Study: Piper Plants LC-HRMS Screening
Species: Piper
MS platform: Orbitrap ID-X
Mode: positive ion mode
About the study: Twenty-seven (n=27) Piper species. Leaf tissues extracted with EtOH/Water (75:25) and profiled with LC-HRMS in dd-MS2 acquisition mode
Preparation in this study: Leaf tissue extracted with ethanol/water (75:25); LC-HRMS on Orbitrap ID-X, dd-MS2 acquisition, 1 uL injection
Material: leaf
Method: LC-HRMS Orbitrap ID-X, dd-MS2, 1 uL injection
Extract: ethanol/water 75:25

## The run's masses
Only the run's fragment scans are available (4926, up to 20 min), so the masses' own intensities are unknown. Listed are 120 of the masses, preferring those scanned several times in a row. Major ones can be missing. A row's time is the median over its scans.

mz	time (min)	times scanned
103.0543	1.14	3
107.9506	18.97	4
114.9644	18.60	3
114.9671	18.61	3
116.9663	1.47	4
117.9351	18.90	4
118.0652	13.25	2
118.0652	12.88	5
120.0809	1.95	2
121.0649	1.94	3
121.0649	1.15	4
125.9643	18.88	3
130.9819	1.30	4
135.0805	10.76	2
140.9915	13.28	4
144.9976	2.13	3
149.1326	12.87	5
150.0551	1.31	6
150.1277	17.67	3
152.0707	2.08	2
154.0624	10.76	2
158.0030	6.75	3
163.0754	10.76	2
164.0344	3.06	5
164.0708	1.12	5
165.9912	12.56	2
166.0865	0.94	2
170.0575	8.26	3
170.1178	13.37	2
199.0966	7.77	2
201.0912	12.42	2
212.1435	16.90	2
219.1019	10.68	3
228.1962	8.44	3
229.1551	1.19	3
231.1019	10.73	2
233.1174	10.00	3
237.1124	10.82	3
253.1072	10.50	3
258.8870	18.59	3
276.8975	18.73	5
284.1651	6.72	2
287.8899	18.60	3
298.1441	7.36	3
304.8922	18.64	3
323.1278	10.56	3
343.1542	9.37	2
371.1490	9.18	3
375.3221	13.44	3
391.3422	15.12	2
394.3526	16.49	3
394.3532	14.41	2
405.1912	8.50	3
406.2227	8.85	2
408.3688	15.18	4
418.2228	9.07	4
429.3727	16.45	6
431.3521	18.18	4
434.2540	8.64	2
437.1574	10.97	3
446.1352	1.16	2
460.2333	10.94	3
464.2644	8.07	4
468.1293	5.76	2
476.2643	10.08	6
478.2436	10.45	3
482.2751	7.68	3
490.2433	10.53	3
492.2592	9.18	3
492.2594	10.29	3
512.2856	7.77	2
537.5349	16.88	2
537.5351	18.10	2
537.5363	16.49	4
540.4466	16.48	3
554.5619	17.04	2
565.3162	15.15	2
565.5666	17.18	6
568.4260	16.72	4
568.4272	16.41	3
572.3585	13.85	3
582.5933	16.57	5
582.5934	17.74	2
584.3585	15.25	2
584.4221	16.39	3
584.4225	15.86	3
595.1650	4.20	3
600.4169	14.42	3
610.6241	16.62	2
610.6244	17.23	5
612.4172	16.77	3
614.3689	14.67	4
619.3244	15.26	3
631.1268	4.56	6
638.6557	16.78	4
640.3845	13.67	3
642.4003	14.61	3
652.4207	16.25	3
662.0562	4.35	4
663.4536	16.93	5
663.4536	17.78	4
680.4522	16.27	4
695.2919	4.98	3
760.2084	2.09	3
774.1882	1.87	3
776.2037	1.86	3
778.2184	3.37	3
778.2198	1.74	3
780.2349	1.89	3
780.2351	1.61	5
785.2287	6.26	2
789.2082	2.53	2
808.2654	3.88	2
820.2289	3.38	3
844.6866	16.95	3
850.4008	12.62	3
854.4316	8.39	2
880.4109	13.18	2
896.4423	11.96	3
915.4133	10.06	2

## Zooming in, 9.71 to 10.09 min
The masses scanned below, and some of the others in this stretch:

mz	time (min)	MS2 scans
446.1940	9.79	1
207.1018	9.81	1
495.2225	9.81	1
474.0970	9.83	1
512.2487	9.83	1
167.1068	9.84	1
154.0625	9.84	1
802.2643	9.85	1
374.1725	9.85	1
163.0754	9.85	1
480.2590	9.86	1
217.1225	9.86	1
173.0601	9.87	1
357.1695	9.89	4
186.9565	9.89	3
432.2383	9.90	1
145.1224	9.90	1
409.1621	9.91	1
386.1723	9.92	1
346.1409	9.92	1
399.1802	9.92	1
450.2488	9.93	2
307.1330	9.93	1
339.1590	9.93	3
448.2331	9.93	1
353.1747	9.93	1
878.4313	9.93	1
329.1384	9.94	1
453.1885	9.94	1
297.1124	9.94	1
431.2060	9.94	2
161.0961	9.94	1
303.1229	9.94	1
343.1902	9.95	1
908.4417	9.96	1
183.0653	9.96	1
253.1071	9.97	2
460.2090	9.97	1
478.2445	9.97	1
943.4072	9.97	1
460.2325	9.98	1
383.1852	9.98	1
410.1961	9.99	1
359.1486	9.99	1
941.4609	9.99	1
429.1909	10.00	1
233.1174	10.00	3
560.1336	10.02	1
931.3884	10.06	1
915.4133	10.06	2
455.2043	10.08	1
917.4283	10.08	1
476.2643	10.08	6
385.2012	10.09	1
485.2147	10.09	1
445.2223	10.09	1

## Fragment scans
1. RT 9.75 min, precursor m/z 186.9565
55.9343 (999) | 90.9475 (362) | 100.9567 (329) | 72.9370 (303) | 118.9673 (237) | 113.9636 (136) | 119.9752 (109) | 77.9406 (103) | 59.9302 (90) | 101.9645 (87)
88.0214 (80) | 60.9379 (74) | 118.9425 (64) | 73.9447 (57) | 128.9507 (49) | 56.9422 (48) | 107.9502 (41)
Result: Likely inorganic or metal-containing ion. Confidence 0.80.

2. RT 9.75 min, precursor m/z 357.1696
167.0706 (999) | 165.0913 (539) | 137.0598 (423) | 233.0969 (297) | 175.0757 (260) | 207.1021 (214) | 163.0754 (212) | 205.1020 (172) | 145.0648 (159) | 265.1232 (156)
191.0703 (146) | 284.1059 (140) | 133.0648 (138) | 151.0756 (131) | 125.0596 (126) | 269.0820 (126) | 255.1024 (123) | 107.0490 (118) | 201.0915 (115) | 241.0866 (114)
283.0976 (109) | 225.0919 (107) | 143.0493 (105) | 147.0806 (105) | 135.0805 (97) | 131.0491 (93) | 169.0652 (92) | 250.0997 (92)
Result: Assigned product ions: 207.1021 C12H15O3+, 175.0757 C11H11O2+, 167.0706 C9H11O3+, 165.0913 C10H13O2+, 163.0754 C10H11O2+, 137.0598 C8H9O2+. The ion is C21H25O5+. Confidence 1.00.
Structure candidates for C21H26O6 [M+H-H2O]+, most likely first: C=CCC12C=C(OC)C(=O)C(OC)(C(c3ccc(O)c(OC)c3)C1C)C2O, p=21%; not listed, p=79%

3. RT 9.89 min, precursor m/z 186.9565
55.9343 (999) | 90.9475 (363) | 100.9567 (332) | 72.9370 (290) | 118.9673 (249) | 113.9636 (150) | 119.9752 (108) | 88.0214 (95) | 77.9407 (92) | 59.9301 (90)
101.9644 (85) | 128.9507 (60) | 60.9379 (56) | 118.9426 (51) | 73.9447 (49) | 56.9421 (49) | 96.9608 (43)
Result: Likely inorganic or metal-containing ion. Confidence 0.80.

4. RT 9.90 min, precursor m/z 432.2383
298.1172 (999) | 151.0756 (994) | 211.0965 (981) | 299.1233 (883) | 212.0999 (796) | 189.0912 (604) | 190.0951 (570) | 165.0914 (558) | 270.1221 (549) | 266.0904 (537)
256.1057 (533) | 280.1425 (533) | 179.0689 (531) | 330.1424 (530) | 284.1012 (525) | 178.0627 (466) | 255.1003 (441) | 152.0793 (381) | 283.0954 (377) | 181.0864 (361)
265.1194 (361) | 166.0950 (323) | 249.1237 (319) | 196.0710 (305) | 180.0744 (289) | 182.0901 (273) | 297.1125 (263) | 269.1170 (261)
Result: Small ions: 165.0914 C10H13O2+, 151.0756 C9H11O2+.

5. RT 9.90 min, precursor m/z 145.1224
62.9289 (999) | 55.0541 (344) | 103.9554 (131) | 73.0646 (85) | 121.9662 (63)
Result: Fragment formulas: 73.0646 C4H9O+, 55.0541 C4H7+. The ion is C8H17O2+. Some main peaks are unassigned, so the spectrum may be mixed.

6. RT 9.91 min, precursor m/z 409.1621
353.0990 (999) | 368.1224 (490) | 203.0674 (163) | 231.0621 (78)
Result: Assigned product ions: 353.0990 C18H18NaO6+, 231.0621 C11H12NaO4+, 203.0674 C10H12NaO3+. The ion is C22H26NaO6+. Confidence 0.91.
Structure candidates for C22H26O6 [M+Na]+, most likely first: C=CCC12C=C(OC)C(=O)C(C1=O)C(c1cc(OC)c(OC)c(OC)c1)C2C, p=37%; C=CCC1(OC)C=C2C(=CC1=O)OC(c1cc(OC)c(OC)c(OC)c1)C2C, p=5%; not listed, p=58%

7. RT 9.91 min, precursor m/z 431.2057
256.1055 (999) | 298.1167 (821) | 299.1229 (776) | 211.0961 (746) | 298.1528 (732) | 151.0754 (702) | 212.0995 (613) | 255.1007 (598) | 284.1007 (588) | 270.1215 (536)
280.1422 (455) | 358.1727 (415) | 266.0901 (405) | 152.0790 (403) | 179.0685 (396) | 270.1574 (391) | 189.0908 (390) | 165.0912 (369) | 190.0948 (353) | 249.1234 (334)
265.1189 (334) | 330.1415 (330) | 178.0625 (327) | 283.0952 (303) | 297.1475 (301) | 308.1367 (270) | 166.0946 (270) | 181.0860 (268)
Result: Tentative composition C24H31O7+. This scan alone may not settle the call. Some main peaks are unassigned, so the spectrum may be mixed.

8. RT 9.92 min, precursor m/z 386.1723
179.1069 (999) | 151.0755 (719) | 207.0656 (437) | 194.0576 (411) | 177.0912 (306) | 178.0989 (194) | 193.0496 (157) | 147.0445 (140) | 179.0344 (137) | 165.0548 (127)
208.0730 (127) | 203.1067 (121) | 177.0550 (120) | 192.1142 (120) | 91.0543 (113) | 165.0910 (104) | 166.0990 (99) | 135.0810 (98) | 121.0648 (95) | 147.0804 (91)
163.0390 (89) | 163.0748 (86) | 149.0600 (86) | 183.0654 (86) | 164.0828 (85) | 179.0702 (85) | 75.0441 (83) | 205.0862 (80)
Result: Small ions: 165.0910 C10H13O2+, 151.0755 C9H11O2+, 121.0648 C8H9O+, 91.0543 C7H7+, 75.0441 C3H7O2+. Ranked ion formulas (unconfirmed): C19H29ClNO5+ 0.08.

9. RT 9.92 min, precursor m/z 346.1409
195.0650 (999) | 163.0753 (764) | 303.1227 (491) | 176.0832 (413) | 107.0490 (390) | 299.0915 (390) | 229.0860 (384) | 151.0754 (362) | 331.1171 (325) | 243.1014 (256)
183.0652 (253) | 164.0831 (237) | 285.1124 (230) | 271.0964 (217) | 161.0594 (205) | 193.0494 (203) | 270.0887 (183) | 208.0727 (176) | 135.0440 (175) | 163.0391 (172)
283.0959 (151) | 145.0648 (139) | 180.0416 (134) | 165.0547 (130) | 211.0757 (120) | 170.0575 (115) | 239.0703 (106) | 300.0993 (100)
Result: Reads as calcium adduct ion (CaC13H26N2O6+). Confidence 0.68.

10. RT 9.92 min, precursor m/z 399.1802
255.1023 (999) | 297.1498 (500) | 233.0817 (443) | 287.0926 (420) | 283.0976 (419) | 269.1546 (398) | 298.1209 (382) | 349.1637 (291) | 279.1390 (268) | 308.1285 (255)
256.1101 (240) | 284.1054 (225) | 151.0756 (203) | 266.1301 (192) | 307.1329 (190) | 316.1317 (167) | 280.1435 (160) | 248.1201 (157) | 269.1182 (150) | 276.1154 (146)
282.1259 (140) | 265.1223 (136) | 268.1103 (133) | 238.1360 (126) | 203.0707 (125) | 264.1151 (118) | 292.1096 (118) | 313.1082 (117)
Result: Fragment formulas: 349.1637 C19H25O6+, 307.1329 C20H19O3+, 255.1023 C16H15O3+, 151.0756 C9H11O2+. Tentative composition C23H27O6+.

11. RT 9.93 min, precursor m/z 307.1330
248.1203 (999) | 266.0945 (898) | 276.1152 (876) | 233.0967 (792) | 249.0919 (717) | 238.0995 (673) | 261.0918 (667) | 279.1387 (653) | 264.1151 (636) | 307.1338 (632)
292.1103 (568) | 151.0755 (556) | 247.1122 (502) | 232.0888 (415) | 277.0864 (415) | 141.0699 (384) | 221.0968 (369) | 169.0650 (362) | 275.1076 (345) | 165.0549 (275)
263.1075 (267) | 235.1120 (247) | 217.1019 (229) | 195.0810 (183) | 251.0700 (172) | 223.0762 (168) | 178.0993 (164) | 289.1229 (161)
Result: Assigned ions: 279.1387 C19H19O2+, 233.0967 C17H13O+. The ion is C20H19O3+. Confidence 0.99.

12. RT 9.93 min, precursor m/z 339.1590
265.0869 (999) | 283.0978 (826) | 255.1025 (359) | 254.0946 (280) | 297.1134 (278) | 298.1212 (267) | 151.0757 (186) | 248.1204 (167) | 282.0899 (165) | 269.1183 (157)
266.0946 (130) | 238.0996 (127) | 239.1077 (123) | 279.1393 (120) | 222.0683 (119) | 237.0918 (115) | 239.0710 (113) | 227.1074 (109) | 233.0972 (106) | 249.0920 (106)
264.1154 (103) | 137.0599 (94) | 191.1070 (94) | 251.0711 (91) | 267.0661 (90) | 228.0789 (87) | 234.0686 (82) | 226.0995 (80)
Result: Fragments: 239.0710 C15H11O3+, 237.0918 C16H13O2+, 227.1074 C15H15O2+, 191.1070 C12H15O2+, 151.0757 C9H11O2+, 137.0599 C8H9O2+. Likely formula C21H22O4 ([M+H]+, ion C21H23O4+).

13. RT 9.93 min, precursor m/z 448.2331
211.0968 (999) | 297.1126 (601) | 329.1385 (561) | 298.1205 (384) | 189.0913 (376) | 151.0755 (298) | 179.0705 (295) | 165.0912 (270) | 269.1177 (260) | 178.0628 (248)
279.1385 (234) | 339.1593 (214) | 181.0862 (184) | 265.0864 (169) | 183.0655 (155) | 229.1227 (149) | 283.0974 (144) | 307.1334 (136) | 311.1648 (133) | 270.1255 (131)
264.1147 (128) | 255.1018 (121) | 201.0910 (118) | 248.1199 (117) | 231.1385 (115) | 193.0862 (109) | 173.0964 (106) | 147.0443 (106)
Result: Assigned ions: 329.1385 C19H21O5+, 211.0968 C11H15O4+, 189.0913 C12H13O2+. Likely formula C24H30O7 ([M+NH4]+, ion C24H34NO7+). Confidence 0.80.

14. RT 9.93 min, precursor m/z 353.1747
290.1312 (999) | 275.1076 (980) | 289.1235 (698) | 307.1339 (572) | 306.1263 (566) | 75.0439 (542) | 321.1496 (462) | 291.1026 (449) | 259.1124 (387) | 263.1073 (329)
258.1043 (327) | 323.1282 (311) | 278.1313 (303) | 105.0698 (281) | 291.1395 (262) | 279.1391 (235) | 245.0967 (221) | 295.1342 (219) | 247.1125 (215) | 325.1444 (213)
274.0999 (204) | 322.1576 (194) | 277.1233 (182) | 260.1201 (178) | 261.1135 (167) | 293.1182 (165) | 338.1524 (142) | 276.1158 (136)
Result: Fragments: 259.1124 C19H15O+, 75.0439 C3H7O2+. Tentative composition C22H25O4+.

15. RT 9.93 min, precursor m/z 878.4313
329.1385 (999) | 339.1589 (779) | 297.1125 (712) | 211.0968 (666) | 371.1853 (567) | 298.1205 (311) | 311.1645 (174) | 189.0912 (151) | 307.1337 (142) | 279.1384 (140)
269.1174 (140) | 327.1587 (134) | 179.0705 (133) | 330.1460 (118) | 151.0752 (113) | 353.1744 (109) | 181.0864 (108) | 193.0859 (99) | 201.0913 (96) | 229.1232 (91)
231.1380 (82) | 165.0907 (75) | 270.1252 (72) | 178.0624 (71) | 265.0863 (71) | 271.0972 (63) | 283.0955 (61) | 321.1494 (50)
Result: [2M+NH4]+ of C24H30O7; a weak lead is C=CCc1cc(OC)c(OC(C)C(OC(C)=O)c2ccc(OC)c(OC)c2)c(OC)c1 or something close to it. Another ion of the same compound would help confirm this. Confidence 0.53.

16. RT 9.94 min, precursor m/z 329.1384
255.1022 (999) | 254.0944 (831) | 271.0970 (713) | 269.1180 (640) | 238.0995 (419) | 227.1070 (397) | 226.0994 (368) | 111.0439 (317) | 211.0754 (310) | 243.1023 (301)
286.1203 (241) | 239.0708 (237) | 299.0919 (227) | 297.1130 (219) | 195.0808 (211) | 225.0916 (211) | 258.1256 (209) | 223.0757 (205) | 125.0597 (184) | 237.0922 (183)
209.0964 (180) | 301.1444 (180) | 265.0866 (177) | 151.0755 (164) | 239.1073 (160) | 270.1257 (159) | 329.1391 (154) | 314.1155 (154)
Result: The ion is C19H21O5+. May be an in-source fragment. Confidence 0.98.

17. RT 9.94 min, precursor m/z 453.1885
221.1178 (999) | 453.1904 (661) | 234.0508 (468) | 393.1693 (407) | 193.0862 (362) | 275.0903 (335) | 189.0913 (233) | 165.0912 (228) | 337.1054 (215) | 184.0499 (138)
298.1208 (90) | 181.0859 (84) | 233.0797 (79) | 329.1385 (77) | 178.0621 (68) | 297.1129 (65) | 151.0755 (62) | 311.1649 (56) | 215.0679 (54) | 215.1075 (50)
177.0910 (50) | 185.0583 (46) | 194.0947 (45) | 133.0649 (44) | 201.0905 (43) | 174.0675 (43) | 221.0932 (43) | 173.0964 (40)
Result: Assigned product ions: 393.1693 C24H25O5+, 221.1178 C13H17O3+. [M+Na]+ of C24H30O7; a weak lead is C=CCc1cc(OC)c(OC(C)C(OC(C)=O)c2ccc(OC)c(OC)c2)c(OC)c1 or something close to it. Confidence 0.58.
Structure candidates for C24H30O7 [M+Na]+, most likely first: C=CCc1cc(OC)c(OC(C)C(OC(C)=O)c2ccc(OC)c(OC)c2)c(OC)c1, p=18%; COc1cc(CC(COC(C)=O)C(C)Cc2ccc3c(c2)OCO3)cc(OC)c1OC (in silico), p=3%; not listed, p=79%

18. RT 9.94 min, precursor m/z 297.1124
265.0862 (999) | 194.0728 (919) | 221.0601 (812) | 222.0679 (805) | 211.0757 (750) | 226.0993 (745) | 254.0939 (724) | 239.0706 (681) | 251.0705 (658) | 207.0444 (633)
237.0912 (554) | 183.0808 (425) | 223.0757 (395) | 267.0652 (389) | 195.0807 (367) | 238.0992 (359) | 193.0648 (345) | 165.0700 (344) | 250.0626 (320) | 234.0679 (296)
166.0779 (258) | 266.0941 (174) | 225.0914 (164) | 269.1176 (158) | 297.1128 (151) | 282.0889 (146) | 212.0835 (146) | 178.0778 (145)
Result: The ion is C18H17O4+. May be an in-source fragment. Confidence 1.00.

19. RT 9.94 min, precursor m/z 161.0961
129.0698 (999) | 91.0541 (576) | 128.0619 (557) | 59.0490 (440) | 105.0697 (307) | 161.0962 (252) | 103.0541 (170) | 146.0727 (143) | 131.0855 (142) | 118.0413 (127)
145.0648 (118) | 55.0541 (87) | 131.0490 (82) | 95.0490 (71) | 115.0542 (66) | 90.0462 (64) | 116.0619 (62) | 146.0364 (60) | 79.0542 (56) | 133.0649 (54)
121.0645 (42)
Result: Assigned ions: 129.0698 C10H9+, 91.0541 C7H7+, 59.0490 C3H7O+. The ion is C11H13O+. Confidence 1.00.

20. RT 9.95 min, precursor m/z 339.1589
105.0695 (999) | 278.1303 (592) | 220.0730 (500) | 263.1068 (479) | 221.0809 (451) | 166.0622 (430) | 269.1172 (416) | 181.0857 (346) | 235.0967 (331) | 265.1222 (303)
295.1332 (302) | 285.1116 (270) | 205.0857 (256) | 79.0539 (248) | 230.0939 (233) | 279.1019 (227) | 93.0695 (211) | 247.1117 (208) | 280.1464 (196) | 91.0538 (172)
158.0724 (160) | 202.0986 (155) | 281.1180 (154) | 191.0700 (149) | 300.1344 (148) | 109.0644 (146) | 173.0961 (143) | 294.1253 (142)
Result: Tentative composition C21H23O4+. Confidence 0.69.

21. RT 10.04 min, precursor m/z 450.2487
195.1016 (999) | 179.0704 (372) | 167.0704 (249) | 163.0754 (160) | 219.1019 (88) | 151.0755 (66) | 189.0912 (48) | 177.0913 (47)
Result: Peaks explained: 195.1016 C11H15O3+, 179.0704 C10H11O3+. Tentative composition C24H36NO7+. Confidence 0.70.

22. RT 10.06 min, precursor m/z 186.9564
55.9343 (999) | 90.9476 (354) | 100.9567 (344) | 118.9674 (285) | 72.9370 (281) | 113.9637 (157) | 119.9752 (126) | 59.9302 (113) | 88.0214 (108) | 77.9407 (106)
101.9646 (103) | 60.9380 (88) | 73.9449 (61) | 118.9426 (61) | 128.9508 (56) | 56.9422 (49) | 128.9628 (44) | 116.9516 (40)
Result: Likely inorganic or metal-containing ion. Confidence 0.80.

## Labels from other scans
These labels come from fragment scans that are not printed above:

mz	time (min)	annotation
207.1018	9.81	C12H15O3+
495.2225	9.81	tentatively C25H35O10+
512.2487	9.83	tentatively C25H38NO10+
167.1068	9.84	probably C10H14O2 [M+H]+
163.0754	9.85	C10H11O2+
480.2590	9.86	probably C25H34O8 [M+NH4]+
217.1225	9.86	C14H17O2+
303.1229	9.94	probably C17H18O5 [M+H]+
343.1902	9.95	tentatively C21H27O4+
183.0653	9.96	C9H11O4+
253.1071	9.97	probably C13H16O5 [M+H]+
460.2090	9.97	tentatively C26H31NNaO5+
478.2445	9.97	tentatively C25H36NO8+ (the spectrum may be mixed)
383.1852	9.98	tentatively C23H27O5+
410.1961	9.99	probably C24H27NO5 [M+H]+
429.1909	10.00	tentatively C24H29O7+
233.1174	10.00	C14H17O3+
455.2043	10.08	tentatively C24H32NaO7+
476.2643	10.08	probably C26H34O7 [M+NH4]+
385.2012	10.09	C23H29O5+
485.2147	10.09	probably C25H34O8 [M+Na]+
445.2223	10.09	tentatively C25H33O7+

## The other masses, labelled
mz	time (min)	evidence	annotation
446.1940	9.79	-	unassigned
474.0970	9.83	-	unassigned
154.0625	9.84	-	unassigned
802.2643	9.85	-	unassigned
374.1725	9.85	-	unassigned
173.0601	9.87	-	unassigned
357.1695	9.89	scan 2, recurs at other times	C21H25O5+ (perhaps background, or a peak's tail)
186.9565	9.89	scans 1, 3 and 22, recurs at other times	probably an inorganic or metal-containing ion (perhaps background, or a peak's tail)
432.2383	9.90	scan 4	unassigned
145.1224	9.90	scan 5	probably C8H17O2+ (the spectrum may be mixed)
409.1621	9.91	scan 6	C22H26NaO6+
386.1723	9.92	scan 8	unassigned
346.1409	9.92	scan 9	probably a calcium adduct ion
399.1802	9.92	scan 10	tentatively C23H27O6+
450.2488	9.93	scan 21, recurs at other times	tentatively C24H36NO7+ (perhaps background, or a peak's tail)
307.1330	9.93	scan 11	C20H19O3+
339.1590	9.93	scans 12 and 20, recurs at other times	probably C21H22O4 [M+H]+ (perhaps background, or a peak's tail)
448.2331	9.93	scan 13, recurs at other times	probably C24H30O7 [M+NH4]+ (perhaps background, or a peak's tail)
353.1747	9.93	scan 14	tentatively C22H25O4+
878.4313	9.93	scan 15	tentatively C=CCc1cc(OC)c(OC(C)C(OC(C)=O)c2ccc(OC)c(OC)c2)c(OC)c1 or an isomer, C24H30O7 [2M+NH4]+
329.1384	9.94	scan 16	C19H21O5+
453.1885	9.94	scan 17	tentatively C=CCc1cc(OC)c(OC(C)C(OC(C)=O)c2ccc(OC)c(OC)c2)c(OC)c1 or an isomer, C24H30O7 [M+Na]+
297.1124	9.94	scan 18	C18H17O4+
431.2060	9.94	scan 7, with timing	probably [M+H]+ of the molecule that gives 453.1885 (C24H30O7)
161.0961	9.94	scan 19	C11H13O+
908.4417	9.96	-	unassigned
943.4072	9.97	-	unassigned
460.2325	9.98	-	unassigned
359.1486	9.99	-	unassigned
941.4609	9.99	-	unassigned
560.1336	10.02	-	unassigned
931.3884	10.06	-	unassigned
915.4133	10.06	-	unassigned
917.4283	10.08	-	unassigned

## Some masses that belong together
- At 9.94 min, 2 masses probably come from one molecule, tentatively C=CCc1cc(OC)c(OC(C)C(OC(C)=O)c2ccc(OC)c(OC)c2)c(OC)c1 or an isomer (C24H30O7): 453.1885 [M+Na]+ and 431.2060 [M+H]+.